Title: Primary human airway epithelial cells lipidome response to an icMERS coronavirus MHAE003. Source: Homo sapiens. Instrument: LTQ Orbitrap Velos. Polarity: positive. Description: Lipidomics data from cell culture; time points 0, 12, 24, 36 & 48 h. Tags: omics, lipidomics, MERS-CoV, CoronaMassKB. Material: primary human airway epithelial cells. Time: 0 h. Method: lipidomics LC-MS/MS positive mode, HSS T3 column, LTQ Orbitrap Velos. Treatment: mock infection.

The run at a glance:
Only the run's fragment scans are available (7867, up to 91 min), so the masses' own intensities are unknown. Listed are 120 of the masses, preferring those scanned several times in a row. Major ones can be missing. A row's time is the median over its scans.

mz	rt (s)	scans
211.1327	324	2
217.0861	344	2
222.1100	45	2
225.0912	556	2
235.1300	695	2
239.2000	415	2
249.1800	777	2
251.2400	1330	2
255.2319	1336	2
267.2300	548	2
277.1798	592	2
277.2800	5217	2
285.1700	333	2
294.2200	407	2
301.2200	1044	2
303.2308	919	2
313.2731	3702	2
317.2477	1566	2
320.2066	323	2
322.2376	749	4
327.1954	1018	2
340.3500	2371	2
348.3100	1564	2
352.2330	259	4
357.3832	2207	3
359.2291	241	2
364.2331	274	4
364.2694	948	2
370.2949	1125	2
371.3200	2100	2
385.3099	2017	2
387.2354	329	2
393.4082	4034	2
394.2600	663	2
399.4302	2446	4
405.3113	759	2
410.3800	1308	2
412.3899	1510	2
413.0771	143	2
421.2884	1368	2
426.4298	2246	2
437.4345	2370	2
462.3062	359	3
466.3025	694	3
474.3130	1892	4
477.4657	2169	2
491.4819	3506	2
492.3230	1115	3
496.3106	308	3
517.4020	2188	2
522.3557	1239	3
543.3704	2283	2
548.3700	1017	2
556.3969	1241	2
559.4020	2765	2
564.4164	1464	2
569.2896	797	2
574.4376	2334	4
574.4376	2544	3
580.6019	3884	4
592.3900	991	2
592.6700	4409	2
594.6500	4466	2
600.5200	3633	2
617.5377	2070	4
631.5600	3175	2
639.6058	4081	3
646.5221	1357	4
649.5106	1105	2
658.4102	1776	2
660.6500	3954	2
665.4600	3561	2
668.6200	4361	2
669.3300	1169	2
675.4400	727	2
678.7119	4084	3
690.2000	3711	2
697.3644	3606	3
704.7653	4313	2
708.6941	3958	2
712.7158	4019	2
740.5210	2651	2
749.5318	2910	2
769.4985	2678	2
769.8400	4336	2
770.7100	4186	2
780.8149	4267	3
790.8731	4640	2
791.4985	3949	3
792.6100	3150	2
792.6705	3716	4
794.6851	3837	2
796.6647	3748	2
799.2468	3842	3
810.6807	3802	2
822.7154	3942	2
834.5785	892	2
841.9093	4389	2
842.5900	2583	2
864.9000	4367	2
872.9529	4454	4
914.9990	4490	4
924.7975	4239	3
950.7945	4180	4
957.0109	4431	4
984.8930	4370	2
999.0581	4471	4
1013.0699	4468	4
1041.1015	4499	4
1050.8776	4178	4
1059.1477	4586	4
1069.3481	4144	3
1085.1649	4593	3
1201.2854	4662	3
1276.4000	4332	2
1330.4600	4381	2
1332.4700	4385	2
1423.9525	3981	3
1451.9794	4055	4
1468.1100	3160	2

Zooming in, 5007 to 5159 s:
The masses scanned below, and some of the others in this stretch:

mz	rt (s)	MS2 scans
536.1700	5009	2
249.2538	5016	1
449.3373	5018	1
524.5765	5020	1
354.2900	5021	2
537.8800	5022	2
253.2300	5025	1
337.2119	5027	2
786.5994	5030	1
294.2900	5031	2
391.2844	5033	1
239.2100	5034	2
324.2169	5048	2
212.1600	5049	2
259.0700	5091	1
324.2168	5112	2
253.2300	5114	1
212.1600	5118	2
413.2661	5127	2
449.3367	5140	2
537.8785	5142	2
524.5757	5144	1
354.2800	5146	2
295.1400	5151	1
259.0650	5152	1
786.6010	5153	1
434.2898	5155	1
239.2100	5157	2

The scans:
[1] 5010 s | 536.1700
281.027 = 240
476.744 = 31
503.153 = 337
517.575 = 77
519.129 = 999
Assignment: Reads as siloxane background ion. A better scan would help confirm this. (p = 0.93)

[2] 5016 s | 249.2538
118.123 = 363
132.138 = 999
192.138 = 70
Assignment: Fragments with one fitting formula: 132.138 C7H18NO+, 118.123 C6H16NO+.

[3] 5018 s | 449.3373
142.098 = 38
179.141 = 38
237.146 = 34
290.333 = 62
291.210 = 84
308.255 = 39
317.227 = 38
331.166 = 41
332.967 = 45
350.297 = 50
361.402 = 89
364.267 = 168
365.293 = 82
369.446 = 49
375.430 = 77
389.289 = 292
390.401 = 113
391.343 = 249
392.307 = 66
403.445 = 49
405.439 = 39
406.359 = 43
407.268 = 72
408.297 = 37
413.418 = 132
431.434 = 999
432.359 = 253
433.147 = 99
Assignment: Tentative composition C26H45N2O4+. A better scan would help confirm this. Some main peaks are unassigned, so the spectrum may be mixed.

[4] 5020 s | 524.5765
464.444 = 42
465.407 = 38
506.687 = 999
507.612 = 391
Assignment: Tentative composition C35H74NO+.

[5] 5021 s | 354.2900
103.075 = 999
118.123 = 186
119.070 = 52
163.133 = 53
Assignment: Fragments with one fitting formula: 119.070 C5H11O3+, 118.123 C6H16NO+.

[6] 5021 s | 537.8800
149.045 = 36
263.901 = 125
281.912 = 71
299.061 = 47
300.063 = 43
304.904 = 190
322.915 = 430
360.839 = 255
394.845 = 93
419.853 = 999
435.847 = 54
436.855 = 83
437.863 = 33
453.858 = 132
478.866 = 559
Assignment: Reads as inorganic or metal-containing ion. (p = 0.80)

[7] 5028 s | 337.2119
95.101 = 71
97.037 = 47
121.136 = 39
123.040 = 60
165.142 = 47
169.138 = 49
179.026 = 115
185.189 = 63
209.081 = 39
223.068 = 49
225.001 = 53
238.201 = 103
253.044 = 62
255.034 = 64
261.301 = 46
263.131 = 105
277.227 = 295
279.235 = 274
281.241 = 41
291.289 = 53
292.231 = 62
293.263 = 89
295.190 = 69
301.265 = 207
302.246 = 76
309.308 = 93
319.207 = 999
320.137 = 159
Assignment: Tentative composition C18H29N2O4+. Some main peaks are unassigned, so the spectrum may be mixed.

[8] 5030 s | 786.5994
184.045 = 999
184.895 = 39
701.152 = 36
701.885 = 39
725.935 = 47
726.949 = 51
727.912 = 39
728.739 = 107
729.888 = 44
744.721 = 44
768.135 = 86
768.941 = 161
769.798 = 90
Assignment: Tentative composition C44H85NO8P+.

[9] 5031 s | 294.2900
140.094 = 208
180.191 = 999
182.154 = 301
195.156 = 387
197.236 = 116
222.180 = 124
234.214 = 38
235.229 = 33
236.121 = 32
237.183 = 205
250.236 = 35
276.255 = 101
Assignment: The ion is C18H36N3+. A better scan would help confirm this. Some main peaks are unassigned, so the spectrum may be mixed.

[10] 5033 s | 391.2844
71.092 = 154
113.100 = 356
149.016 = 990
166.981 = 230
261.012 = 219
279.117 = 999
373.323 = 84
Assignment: Tentative composition C24H39O4+. A better scan would help confirm this. Some main peaks are unassigned, so the spectrum may be mixed.

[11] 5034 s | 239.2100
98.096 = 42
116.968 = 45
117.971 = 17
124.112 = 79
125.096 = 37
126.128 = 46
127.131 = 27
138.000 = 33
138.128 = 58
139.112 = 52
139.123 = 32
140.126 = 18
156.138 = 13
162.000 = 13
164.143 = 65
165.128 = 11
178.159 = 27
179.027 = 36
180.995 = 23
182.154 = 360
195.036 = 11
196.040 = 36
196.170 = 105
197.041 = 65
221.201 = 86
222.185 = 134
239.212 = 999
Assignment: Ion C14H27N2O+, likely [M+H]+ of C14H26N2O; structure open. (p = 0.70).
Peak formulas, by exact mass:
- 239.212 = C14H27N2O+ precursor
- 222.185 = C14H24NO+ loss of NH3
- 221.201 = C14H25N2+ loss of H2O
- 196.170 = C12H22NO+ loss of C2H5N
- 182.154 = C11H20NO+ loss of C3H7N
- 178.159 = C12H20N+ loss of C2H7NO
- 164.143 = C11H18N+ loss of C3H9NO
- 139.123 = C8H15N2+ loss of C6H12O
- 139.112 = C9H15O+ loss of C5H12N2
- 138.128 = C9H16N+ loss of C5H11NO
- 126.128 = C8H16N+ loss of C6H11NO
- 125.096 = C8H13O+ loss of C6H14N2
- 124.112 = C8H14N+ loss of C6H13NO
- 98.096 = C6H12N+ loss of C8H15NO

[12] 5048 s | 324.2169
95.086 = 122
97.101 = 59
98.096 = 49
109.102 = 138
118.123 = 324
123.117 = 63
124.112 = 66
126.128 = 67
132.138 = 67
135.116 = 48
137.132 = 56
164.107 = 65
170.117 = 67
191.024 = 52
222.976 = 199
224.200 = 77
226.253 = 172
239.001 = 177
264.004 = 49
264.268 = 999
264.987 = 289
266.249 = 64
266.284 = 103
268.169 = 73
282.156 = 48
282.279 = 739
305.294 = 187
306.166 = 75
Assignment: Fragments with one fitting formula: 137.132 C10H17+, 132.138 C7H18NO+, 126.128 C8H16N+, 124.112 C8H14N+, 123.117 C9H15+, 118.123 C6H16NO+, 109.102 C8H13+, 97.101 C7H13+, 95.086 C7H11+.

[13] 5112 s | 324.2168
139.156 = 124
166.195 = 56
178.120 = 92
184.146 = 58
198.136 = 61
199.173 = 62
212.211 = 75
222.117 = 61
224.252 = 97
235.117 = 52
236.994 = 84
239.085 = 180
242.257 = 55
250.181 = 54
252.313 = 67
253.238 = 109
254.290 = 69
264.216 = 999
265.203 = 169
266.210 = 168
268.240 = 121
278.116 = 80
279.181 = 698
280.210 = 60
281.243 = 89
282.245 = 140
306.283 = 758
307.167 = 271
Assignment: Tentative composition C18H30NO4+.

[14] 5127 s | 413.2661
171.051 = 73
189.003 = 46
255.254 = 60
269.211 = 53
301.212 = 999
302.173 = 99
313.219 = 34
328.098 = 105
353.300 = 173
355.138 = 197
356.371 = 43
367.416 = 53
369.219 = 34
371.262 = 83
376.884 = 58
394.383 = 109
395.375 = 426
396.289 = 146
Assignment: Tentative composition C24H38NaO4+.

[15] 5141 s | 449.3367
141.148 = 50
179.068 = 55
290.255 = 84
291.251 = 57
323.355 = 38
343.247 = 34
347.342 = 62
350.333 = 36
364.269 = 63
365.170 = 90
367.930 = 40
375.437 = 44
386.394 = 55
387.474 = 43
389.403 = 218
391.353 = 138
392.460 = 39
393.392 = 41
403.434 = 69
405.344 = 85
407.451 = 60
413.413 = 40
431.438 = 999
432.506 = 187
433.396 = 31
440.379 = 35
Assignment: Tentative composition C26H45N2O4+. A better scan would help confirm this. Some main peaks are unassigned, so the spectrum may be mixed.

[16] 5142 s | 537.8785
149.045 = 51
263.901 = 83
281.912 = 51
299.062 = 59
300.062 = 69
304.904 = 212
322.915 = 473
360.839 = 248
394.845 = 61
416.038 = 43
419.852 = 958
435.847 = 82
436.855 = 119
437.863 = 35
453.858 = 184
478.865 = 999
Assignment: Reads as inorganic or metal-containing ion. (p = 0.80)

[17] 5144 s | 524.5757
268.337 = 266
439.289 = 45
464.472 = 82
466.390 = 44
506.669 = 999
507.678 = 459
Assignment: Tentative composition C35H74NO+.

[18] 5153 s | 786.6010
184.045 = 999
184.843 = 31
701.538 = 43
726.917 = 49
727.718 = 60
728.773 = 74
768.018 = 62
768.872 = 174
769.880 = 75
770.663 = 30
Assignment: Tentative composition C44H85NO8P+.

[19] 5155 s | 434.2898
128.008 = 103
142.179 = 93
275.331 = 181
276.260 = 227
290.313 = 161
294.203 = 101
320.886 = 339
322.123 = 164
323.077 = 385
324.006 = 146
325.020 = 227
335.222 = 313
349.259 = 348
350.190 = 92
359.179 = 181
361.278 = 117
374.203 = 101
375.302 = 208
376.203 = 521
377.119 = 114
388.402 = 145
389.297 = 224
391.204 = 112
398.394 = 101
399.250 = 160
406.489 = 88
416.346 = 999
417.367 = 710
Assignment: Tentative composition C25H40NO5+. Some main peaks are unassigned, so the spectrum may be mixed.

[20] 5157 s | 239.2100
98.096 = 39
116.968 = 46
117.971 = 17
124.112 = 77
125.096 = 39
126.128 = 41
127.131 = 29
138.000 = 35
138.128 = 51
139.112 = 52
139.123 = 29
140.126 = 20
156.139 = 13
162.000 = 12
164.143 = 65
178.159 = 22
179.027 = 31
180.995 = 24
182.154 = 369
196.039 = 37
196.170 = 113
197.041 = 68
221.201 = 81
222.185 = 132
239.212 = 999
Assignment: Ion C14H27N2O+, likely [M+H]+ of C14H26N2O; structure open. (p = 0.70).
Peak formulas, by exact mass:
- 239.212 = C14H27N2O+ precursor
- 222.185 = C14H24NO+ loss of NH3
- 221.201 = C14H25N2+ loss of H2O
- 196.170 = C12H22NO+ loss of C2H5N
- 182.154 = C11H20NO+ loss of C3H7N
- 178.159 = C12H20N+ loss of C2H7NO
- 164.143 = C11H18N+ loss of C3H9NO
- 139.123 = C8H15N2+ loss of C6H12O
- 139.112 = C9H15O+ loss of C5H12N2
- 138.128 = C9H16N+ loss of C5H11NO
- 126.128 = C8H16N+ loss of C6H11NO
- 125.096 = C8H13O+ loss of C6H14N2
- 124.112 = C8H14N+ loss of C6H13NO
- 98.096 = C6H12N+ loss of C8H15NO

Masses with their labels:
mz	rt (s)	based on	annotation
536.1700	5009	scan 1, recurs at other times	probably a siloxane background ion (perhaps background, or a peak's tail)
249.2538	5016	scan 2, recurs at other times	unknown (perhaps background, or a peak's tail)
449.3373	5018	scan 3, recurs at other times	tentatively C26H45N2O4+ (the spectrum may be mixed) (perhaps background, or a peak's tail)
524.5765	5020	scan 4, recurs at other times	tentatively C35H74NO+ (perhaps background, or a peak's tail)
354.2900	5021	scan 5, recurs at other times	unknown (perhaps background, or a peak's tail)
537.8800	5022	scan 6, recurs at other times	probably an inorganic or metal-containing ion (perhaps background, or a peak's tail)
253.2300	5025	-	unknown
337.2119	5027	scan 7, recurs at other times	tentatively C18H29N2O4+ (the spectrum may be mixed) (perhaps background, or a peak's tail)
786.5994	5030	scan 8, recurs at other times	tentatively C44H85NO8P+ (perhaps background, or a peak's tail)
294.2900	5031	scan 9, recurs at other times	probably C18H36N3+ (the spectrum may be mixed) (perhaps background, or a peak's tail)
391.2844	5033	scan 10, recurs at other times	tentatively C24H39O4+ (the spectrum may be mixed) (perhaps background, or a peak's tail)
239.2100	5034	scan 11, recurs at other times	probably C14H26N2O [M+H]+ (perhaps background, or a peak's tail)
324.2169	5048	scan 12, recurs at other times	unknown (perhaps background, or a peak's tail)
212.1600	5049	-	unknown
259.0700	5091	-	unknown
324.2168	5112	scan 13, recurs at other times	tentatively C18H30NO4+ (perhaps background, or a peak's tail)
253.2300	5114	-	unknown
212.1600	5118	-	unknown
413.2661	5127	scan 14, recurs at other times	tentatively C24H38NaO4+ (perhaps background, or a peak's tail)
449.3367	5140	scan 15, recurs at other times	tentatively C26H45N2O4+ (the spectrum may be mixed) (perhaps background, or a peak's tail)
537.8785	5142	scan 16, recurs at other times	probably an inorganic or metal-containing ion (perhaps background, or a peak's tail)
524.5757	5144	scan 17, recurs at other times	tentatively C35H74NO+ (perhaps background, or a peak's tail)
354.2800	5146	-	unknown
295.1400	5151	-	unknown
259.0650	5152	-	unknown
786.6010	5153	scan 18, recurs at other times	tentatively C44H85NO8P+ (perhaps background, or a peak's tail)
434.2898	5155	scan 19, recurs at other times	tentatively C25H40NO5+ (the spectrum may be mixed) (perhaps background, or a peak's tail)
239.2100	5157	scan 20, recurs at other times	probably C14H26N2O [M+H]+ (perhaps background, or a peak's tail)